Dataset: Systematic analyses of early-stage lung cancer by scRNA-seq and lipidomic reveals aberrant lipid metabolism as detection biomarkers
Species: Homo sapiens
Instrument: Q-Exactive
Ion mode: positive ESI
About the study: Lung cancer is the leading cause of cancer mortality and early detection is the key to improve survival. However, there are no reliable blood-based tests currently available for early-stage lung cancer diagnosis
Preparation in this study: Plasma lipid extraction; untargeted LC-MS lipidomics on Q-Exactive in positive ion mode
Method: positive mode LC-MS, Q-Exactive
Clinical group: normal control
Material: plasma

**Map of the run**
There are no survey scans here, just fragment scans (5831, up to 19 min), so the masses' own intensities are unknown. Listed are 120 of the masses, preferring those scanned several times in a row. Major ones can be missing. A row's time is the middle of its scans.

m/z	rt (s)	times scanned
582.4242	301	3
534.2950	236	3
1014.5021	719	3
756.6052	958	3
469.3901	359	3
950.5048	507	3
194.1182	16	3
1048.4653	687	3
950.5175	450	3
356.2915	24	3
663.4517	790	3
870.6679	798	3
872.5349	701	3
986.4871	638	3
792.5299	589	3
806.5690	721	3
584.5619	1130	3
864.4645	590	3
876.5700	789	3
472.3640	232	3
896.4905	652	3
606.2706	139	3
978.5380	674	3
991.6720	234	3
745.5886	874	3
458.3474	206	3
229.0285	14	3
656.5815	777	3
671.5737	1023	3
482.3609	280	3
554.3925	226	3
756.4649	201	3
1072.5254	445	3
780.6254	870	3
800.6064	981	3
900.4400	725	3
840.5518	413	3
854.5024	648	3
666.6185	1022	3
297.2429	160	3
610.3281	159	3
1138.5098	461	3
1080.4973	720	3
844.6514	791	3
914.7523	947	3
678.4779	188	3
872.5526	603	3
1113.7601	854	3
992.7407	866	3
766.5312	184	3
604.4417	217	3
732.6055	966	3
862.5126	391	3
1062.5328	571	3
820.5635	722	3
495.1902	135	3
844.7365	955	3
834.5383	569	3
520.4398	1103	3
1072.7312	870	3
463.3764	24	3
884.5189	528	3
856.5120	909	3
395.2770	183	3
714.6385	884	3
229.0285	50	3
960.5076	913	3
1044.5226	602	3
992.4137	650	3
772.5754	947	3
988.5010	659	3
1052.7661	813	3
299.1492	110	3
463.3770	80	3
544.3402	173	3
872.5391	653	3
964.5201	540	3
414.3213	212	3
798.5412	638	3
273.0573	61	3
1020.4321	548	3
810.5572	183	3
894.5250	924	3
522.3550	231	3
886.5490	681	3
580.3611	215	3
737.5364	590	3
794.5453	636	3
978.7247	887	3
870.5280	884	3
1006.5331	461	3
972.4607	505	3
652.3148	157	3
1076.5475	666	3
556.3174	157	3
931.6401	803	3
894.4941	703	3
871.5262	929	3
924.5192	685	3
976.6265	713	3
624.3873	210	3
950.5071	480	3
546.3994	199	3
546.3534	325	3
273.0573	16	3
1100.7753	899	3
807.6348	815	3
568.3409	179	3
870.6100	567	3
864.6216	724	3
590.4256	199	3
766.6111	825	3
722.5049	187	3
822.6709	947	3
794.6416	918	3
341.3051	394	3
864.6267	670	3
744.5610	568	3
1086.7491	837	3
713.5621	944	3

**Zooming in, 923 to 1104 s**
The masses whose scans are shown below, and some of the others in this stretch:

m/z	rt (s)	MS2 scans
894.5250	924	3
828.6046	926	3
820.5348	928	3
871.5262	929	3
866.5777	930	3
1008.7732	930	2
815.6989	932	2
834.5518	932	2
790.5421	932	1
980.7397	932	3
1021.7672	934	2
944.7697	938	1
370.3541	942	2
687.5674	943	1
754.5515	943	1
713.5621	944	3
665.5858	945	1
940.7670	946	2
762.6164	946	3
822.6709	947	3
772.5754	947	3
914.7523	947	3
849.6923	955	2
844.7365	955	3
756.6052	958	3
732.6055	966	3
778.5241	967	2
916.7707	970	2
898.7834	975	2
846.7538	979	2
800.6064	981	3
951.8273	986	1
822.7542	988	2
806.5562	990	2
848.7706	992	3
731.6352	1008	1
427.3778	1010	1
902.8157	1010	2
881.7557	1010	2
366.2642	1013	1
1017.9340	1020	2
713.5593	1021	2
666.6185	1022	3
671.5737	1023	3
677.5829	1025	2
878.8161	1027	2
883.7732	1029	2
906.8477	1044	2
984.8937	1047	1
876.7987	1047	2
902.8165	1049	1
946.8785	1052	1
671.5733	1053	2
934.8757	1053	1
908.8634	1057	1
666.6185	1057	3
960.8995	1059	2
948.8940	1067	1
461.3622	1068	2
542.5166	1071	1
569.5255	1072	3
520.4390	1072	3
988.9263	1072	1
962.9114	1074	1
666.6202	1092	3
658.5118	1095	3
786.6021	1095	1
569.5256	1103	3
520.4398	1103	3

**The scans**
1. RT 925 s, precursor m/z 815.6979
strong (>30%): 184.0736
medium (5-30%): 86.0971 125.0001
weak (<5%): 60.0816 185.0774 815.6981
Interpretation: Lipid: SM 42:1;O2 (C47H95N2O6P, [M+H]+).
Peaks:
m/z 86.0971 C5H12N+
m/z 125.0001 C2H6O4P+
m/z 815.6981 C47H96N2O6P+ (precursor)

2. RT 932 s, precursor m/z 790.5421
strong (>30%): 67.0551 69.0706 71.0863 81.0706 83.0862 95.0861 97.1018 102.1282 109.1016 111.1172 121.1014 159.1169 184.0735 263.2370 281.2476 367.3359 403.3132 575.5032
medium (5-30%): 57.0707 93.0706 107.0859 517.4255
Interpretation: Level 4: C45H77NO8P+.
Peaks:
m/z 57.0707 C4H9+
m/z 67.0551 C5H7+
m/z 69.0706 C5H9+
m/z 71.0863 C5H11+
m/z 81.0706 C6H9+
m/z 83.0862 C6H11+
m/z 93.0706 C7H9+
m/z 95.0861 C7H11+
m/z 97.1018 C7H13+
m/z 102.1282 C6H16N+
m/z 107.0859 C8H11+
m/z 109.1016 C8H13+
m/z 111.1172 C8H15+
m/z 121.1014 C9H13+
m/z 159.1169 C12H15+
m/z 263.2370 C18H31O+
m/z 281.2476 C18H33O2+
m/z 367.3359 C27H43+
m/z 517.4255 C33H57O4+
m/z 575.5032 C37H67O4+

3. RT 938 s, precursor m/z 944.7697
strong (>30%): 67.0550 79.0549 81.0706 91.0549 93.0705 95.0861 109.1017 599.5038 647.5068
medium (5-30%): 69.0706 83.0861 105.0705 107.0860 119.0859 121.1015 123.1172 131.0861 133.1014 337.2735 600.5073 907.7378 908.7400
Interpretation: triacylglycerol; TG 58:10; C61H98O6; [M+NH4]+.
Peaks:
m/z 67.0550 C5H7+
m/z 69.0706 C5H9+
m/z 79.0549 C6H7+
m/z 81.0706 C6H9+
m/z 83.0861 C6H11+
m/z 91.0549 C7H7+
m/z 93.0705 C7H9+
m/z 95.0861 C7H11+
m/z 105.0705 C8H9+
m/z 107.0860 C8H11+
m/z 109.1017 C8H13+
m/z 119.0859 C9H11+
m/z 121.1015 C9H13+
m/z 123.1172 C9H15+
m/z 131.0861 C10H11+
m/z 133.1014 C10H13+
m/z 337.2735 C21H37O3+
m/z 599.5038 C39H67O4+
m/z 647.5068 C43H67O4+

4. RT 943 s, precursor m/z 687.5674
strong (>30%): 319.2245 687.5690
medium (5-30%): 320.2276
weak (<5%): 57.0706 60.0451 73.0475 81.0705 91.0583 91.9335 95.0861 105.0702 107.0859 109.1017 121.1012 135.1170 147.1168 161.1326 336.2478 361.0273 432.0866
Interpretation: Probably CE 18:2;O, C45H76O3, as [M+Na]+.
Peaks:
m/z 81.0705 C6H9+
m/z 95.0861 C7H11+
m/z 147.1168 C11H15+
m/z 319.2245 C18H32NaO3+
m/z 687.5690 C45H76NaO3+ (precursor)

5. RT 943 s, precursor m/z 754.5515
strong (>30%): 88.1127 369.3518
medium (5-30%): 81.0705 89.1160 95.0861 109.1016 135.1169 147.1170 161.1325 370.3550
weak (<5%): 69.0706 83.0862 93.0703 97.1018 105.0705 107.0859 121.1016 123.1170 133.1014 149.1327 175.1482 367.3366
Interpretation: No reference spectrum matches. No formula scored well. Small ions: 147.1170 C11H15+, 135.1169 C10H15+, 109.1016 C8H13+, 95.0861 C7H11+, 88.1127 C5H14N+, 81.0705 C6H9+.

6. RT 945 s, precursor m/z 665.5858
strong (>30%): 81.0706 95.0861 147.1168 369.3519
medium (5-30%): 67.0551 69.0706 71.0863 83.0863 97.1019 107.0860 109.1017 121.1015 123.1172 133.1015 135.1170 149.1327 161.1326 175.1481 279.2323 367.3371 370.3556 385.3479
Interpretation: Appears at about the same time as scan 4, and together they fit one molecule, C45H76O3, as [M+Na]+ there and [M+H]+ here. That would make the ion C45H77O3+.
Peaks:
m/z 67.0551 C5H7+
m/z 69.0706 C5H9+
m/z 71.0863 C5H11+
m/z 81.0706 C6H9+
m/z 83.0863 C6H11+
m/z 95.0861 C7H11+
m/z 97.1019 C7H13+
m/z 107.0860 C8H11+
m/z 109.1017 C8H13+
m/z 121.1015 C9H13+
m/z 123.1172 C9H15+
m/z 133.1015 C10H13+
m/z 135.1170 C10H15+
m/z 147.1168 C11H15+
m/z 149.1327 C11H17+
m/z 161.1326 C12H17+
m/z 175.1481 C13H19+
m/z 279.2323 C18H31O2+
m/z 367.3371 C27H43+
m/z 369.3519 C27H45+
m/z 385.3479 C27H45O+

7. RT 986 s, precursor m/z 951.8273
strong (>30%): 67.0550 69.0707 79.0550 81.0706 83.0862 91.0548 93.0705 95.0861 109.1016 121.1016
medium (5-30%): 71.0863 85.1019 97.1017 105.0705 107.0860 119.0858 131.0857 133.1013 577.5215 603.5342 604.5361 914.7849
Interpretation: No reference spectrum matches. No formula scored well. Small ions: 133.1013 C10H13+, 131.0857 C10H11+, 121.1016 C9H13+, 119.0858 C9H11+, 109.1016 C8H13+, 107.0860 C8H11+, 105.0705 C8H9+, 97.1017 C7H13+, 95.0861 C7H11+, 93.0705 C7H9+, 91.0548 C7H7+, 85.1019 C6H13+, 83.0862 C6H11+, 81.0706 C6H9+, 79.0550 C6H7+, 71.0863 C5H11+, 69.0707 C5H9+, 67.0550 C5H7+. Often a marker: 91.0548 (benzyl or tropylium); isomers are possible.

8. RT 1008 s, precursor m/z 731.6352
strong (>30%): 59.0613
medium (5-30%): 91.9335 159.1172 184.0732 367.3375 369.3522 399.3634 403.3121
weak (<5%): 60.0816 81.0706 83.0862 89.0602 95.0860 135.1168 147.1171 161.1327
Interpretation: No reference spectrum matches. No formula scored well. Small ions: 159.1172 C12H15+, 59.0613 C2H7N2+.

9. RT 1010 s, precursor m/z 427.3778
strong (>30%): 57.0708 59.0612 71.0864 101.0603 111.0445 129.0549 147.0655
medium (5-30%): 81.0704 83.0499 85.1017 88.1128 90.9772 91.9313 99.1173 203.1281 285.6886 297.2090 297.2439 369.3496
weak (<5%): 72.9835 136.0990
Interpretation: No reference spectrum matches. No formula scored well. Small ions: 99.1173 C7H15+, 88.1128 C5H14N+, 85.1017 C6H13+, 81.0704 C6H9+, 71.0864 C5H11+, 59.0612 C2H7N2+, 57.0708 C4H9+.

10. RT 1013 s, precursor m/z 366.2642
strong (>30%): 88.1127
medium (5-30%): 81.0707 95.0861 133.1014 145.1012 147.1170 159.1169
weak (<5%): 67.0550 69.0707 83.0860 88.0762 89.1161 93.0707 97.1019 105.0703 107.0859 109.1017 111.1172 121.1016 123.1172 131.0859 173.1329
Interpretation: The ion is C21H36NO4+.
Peaks:
m/z 81.0707 C6H9+
m/z 83.0860 C6H11+
m/z 95.0861 C7H11+
m/z 105.0703 C8H9+
m/z 107.0859 C8H11+
m/z 109.1017 C8H13+
m/z 133.1014 C10H13+
m/z 145.1012 C11H13+
m/z 147.1170 C11H15+
m/z 159.1169 C12H15+

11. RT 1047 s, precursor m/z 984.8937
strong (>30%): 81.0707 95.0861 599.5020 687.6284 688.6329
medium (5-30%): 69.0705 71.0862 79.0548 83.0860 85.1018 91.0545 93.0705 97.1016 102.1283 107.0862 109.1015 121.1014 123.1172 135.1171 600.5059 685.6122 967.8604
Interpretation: The ion is C63H118NO6+. Class: Glycerolipids.
Peaks:
m/z 69.0705 C5H9+
m/z 71.0862 C5H11+
m/z 79.0548 C6H7+
m/z 81.0707 C6H9+
m/z 83.0860 C6H11+
m/z 85.1018 C6H13+
m/z 91.0545 C7H7+
m/z 93.0705 C7H9+
m/z 95.0861 C7H11+
m/z 97.1016 C7H13+
m/z 107.0862 C8H11+
m/z 109.1015 C8H13+
m/z 121.1014 C9H13+
m/z 123.1172 C9H15+
m/z 135.1171 C10H15+
m/z 599.5020 C39H67O4+
m/z 685.6122 C45H81O4+
m/z 687.6284 C45H83O4+

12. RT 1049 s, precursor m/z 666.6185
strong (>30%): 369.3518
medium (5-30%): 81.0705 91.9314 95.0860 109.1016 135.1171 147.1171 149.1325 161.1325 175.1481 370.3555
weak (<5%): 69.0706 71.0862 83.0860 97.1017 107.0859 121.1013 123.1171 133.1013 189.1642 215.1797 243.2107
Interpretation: cholesteryl ester; CE 18:2; C45H76O2; [M+NH4]+.
Peaks:
m/z 81.0705 C6H9+
m/z 83.0860 C6H11+
m/z 95.0860 C7H11+
m/z 97.1017 C7H13+
m/z 107.0859 C8H11+
m/z 109.1016 C8H13+
m/z 121.1013 C9H13+
m/z 123.1171 C9H15+
m/z 133.1013 C10H13+
m/z 135.1171 C10H15+
m/z 147.1171 C11H15+
m/z 149.1325 C11H17+
m/z 161.1325 C12H17+
m/z 175.1481 C13H19+
m/z 243.2107 C18H27+
m/z 369.3518 C27H45+

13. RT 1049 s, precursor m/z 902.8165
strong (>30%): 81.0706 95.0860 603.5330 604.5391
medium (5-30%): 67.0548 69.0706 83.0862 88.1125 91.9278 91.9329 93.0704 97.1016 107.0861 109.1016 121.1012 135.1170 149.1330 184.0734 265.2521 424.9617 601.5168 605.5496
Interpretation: The ion is C57H108NO6+. Class: Glycerolipids.
Peaks:
m/z 67.0548 C5H7+
m/z 69.0706 C5H9+
m/z 81.0706 C6H9+
m/z 83.0862 C6H11+
m/z 93.0704 C7H9+
m/z 95.0860 C7H11+
m/z 97.1016 C7H13+
m/z 107.0861 C8H11+
m/z 109.1016 C8H13+
m/z 121.1012 C9H13+
m/z 135.1170 C10H15+
m/z 149.1330 C11H17+
m/z 265.2521 C18H33O+
m/z 603.5330 C39H71O4+
m/z 605.5496 C39H73O4+

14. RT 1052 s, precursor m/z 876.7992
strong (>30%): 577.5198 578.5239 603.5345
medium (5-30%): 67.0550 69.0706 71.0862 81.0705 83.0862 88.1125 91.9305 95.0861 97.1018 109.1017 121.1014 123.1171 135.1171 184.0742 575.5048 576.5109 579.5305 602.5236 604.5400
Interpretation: triacylglycerol; TG 52:2; C55H102O6; [M+NH4]+.
Peaks:
m/z 67.0550 C5H7+
m/z 69.0706 C5H9+
m/z 71.0862 C5H11+
m/z 81.0705 C6H9+
m/z 83.0862 C6H11+
m/z 88.1125 C5H14N+
m/z 95.0861 C7H11+
m/z 97.1018 C7H13+
m/z 109.1017 C8H13+
m/z 121.1014 C9H13+
m/z 123.1171 C9H15+
m/z 135.1171 C10H15+
m/z 575.5048 C37H67O4+
m/z 576.5109 C37H68O4+•
m/z 577.5198 C37H69O4+
m/z 603.5345 C39H71O4+

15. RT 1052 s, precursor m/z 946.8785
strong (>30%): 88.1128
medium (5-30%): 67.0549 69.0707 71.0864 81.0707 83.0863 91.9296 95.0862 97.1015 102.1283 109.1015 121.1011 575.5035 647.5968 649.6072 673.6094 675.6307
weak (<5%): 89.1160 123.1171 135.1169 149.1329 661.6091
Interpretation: The ion is C60H116NO6+. Class: Glycerolipids.
Peaks:
m/z 67.0549 C5H7+
m/z 69.0707 C5H9+
m/z 71.0864 C5H11+
m/z 81.0707 C6H9+
m/z 83.0863 C6H11+
m/z 95.0862 C7H11+
m/z 97.1015 C7H13+
m/z 109.1015 C8H13+
m/z 121.1011 C9H13+
m/z 575.5035 C37H67O4+
m/z 647.5968 C42H79O4+
m/z 675.6307 C44H83O4+

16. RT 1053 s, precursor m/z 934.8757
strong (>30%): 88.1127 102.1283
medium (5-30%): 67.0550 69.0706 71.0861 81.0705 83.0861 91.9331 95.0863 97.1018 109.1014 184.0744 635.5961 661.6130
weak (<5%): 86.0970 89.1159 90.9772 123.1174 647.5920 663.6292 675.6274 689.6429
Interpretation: The ion is C59H116NO6+.
Peaks:
m/z 67.0550 C5H7+
m/z 69.0706 C5H9+
m/z 71.0861 C5H11+
m/z 81.0705 C6H9+
m/z 83.0861 C6H11+
m/z 95.0863 C7H11+
m/z 97.1018 C7H13+
m/z 109.1014 C8H13+
m/z 635.5961 C41H79O4+
m/z 661.6130 C43H81O4+

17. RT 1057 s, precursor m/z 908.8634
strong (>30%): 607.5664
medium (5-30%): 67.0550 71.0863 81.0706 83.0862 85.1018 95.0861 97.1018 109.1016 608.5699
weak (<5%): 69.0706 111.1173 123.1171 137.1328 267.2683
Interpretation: Lipid: TG 54:0 (C57H110O6, [M+NH4]+). Sum composition; the individual chains are not resolved.
Peaks:
m/z 67.0550 C5H7+
m/z 69.0706 C5H9+
m/z 71.0863 C5H11+
m/z 81.0706 C6H9+
m/z 83.0862 C6H11+
m/z 85.1018 C6H13+
m/z 95.0861 C7H11+
m/z 97.1018 C7H13+
m/z 109.1016 C8H13+
m/z 123.1171 C9H15+
m/z 607.5664 C39H75O4+

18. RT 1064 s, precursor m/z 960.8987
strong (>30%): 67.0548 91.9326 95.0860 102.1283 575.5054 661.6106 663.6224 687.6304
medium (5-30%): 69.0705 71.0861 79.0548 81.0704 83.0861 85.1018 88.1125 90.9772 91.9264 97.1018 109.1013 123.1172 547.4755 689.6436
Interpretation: The ion is C61H118NO6+. Class: Glycerolipids.
Peaks:
m/z 67.0548 C5H7+
m/z 69.0705 C5H9+
m/z 71.0861 C5H11+
m/z 79.0548 C6H7+
m/z 81.0704 C6H9+
m/z 83.0861 C6H11+
m/z 85.1018 C6H13+
m/z 95.0860 C7H11+
m/z 97.1018 C7H13+
m/z 109.1013 C8H13+
m/z 123.1172 C9H15+
m/z 547.4755 C35H63O4+
m/z 575.5054 C37H67O4+
m/z 687.6304 C45H83O4+
m/z 689.6436 C45H85O4+

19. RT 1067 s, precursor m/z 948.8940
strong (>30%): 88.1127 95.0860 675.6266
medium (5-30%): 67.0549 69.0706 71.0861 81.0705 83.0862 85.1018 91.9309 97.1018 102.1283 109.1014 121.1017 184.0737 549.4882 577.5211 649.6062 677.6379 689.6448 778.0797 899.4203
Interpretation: The ion is C60H118NO6+. Class: Glycerolipids.
Peaks:
m/z 67.0549 C5H7+
m/z 69.0706 C5H9+
m/z 71.0861 C5H11+
m/z 81.0705 C6H9+
m/z 83.0862 C6H11+
m/z 85.1018 C6H13+
m/z 95.0860 C7H11+
m/z 97.1018 C7H13+
m/z 109.1014 C8H13+
m/z 121.1017 C9H13+
m/z 549.4882 C35H65O4+
m/z 577.5211 C37H69O4+
m/z 675.6266 C44H83O4+
m/z 689.6448 C45H85O4+

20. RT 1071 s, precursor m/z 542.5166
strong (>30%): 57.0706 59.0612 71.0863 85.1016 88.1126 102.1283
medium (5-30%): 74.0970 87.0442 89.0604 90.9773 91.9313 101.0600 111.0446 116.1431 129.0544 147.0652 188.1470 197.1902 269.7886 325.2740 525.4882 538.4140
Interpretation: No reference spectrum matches. No formula scored well. Small ions: 116.1431 C7H18N+, 102.1283 C6H16N+, 89.0604 C4H9O2+, 88.1126 C5H14N+, 87.0442 C4H7O2+, 85.1016 C6H13+, 74.0970 C4H12N+, 71.0863 C5H11+, 59.0612 C2H7N2+, 57.0706 C4H9+. Often a marker: 89.0604 (polyethylene glycol unit); isomers are possible.

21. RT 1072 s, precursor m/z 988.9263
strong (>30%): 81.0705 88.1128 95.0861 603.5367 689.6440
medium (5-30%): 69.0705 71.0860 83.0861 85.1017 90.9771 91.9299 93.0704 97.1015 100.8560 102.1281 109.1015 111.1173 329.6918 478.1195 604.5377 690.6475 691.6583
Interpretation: The ion is C63H122NO6+. Class: Glycerolipids.
Peaks:
m/z 69.0705 C5H9+
m/z 71.0860 C5H11+
m/z 81.0705 C6H9+
m/z 83.0861 C6H11+
m/z 85.1017 C6H13+
m/z 93.0704 C7H9+
m/z 95.0861 C7H11+
m/z 97.1015 C7H13+
m/z 109.1015 C8H13+
m/z 111.1173 C8H15+
m/z 603.5367 C39H71O4+
m/z 689.6440 C45H85O4+
m/z 691.6583 C45H87O4+

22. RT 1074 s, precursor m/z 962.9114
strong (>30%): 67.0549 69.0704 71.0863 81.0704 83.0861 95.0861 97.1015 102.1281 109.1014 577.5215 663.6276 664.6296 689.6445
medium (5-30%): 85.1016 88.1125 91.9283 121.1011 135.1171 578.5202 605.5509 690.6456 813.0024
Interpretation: The ion is C61H120NO6+. Class: Glycerolipids.
Peaks:
m/z 67.0549 C5H7+
m/z 69.0704 C5H9+
m/z 71.0863 C5H11+
m/z 81.0704 C6H9+
m/z 83.0861 C6H11+
m/z 85.1016 C6H13+
m/z 95.0861 C7H11+
m/z 97.1015 C7H13+
m/z 109.1014 C8H13+
m/z 121.1011 C9H13+
m/z 135.1171 C10H15+
m/z 577.5215 C37H69O4+
m/z 578.5202 C36H68NO4+
m/z 605.5509 C39H73O4+
m/z 663.6276 C43H83O4+
m/z 689.6445 C45H85O4+

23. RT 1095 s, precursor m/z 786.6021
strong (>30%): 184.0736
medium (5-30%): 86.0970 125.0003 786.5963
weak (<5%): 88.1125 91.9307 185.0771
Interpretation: [M+H]+ of PC 36:2, C44H84NO8P (rule-based lipid annotation).
Peaks:
m/z 86.0970 C5H12N+
m/z 88.1125 C5H14N+
m/z 125.0003 C2H6O4P+
m/z 786.5963 C44H85NO8P+ (precursor)

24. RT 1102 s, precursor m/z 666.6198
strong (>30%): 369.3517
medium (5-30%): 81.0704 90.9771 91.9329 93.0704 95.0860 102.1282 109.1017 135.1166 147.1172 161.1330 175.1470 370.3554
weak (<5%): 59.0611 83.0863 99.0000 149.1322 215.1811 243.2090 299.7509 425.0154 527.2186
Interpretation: The ion is C45H80NO2+. Class: Steroids and steroid derivatives.
Peaks:
m/z 81.0704 C6H9+
m/z 83.0863 C6H11+
m/z 93.0704 C7H9+
m/z 95.0860 C7H11+
m/z 109.1017 C8H13+
m/z 135.1166 C10H15+
m/z 147.1172 C11H15+
m/z 149.1322 C11H17+
m/z 161.1330 C12H17+
m/z 215.1811 C16H23+
m/z 369.3517 C27H45+

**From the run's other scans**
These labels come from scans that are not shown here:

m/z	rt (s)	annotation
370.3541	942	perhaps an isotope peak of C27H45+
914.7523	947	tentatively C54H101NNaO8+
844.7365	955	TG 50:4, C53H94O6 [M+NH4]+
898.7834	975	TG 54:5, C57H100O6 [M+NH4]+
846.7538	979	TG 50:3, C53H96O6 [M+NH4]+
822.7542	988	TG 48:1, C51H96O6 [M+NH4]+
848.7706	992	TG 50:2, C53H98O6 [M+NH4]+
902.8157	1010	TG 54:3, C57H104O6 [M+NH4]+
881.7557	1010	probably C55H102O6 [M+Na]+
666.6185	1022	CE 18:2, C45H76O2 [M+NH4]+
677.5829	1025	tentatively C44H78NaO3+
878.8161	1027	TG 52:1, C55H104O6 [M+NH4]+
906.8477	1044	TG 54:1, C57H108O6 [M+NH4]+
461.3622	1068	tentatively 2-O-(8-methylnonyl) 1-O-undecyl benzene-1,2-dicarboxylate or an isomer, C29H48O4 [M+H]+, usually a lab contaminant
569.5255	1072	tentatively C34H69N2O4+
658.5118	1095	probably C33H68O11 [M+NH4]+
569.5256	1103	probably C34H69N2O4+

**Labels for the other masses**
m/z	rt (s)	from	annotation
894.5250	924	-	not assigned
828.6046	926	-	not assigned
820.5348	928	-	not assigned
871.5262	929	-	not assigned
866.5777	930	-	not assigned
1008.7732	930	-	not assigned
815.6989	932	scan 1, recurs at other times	SM 42:1;O2, C47H95N2O6P [M+H]+ (perhaps background, or a peak's tail)
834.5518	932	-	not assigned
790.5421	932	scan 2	C45H77NO8P+
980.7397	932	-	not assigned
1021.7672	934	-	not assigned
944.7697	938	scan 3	TG 58:10, C61H98O6 [M+NH4]+
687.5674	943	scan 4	likely CE 18:2;O, C45H76O3 [M+Na]+
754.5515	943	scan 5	not assigned
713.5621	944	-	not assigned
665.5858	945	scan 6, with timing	probably [M+H]+ of the molecule that gives 687.5674 (likely CE 18:2;O)
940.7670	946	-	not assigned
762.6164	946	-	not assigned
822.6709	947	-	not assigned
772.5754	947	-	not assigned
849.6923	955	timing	probably [M+Na]+ of the molecule that gives 844.7365 (TG 50:4)
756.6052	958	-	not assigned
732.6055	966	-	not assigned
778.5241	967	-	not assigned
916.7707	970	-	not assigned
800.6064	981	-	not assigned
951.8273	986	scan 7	not assigned
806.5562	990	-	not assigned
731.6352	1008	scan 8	not assigned
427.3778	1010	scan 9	not assigned
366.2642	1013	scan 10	C21H36NO4+
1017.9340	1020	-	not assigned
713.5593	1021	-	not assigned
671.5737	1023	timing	probably [M+Na]+ of the molecule that gives 666.6185 (CE 18:2)
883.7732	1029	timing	probably [M+Na]+ of the molecule that gives 878.8161 (TG 52:1)
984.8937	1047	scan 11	C63H118NO6+
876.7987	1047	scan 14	TG 52:2, C55H102O6 [M+NH4]+
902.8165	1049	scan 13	C57H108NO6+
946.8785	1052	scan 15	C60H116NO6+
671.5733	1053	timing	probably [M+Na]+ of the molecule that gives 666.6185 (CE 18:2)
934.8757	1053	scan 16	C59H116NO6+
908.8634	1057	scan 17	TG 54:0, C57H110O6 [M+NH4]+
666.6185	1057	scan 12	CE 18:2, C45H76O2 [M+NH4]+
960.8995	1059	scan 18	C61H118NO6+
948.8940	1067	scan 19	C60H118NO6+
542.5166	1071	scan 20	not assigned
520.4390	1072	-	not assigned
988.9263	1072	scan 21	C63H122NO6+
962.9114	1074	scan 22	C61H120NO6+
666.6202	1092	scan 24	C45H80NO2+
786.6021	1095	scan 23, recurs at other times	PC 36:2, C44H84NO8P [M+H]+ (perhaps background, or a peak's tail)
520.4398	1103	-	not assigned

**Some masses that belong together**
- At 943 s, 2 masses probably come from one molecule, likely CE 18:2;O (C45H76O3): 687.5674 [M+Na]+ and 665.5858 [M+H]+.
- At 955 s, 2 masses probably come from one molecule, TG 50:4 (C53H94O6): 844.7365 [M+NH4]+ and 849.6923 [M+Na]+.
- At 1022 s, 2 masses probably come from one molecule, CE 18:2 (C45H76O2): 666.6185 [M+NH4]+ and 671.5737 [M+Na]+.
- At 1027 s, 2 masses probably come from one molecule, TG 52:1 (C55H104O6): 878.8161 [M+NH4]+ and 883.7732 [M+Na]+.
- At 1057 s, 2 masses probably come from one molecule, CE 18:2 (C45H76O2): 666.6185 [M+NH4]+ and 671.5733 [M+Na]+.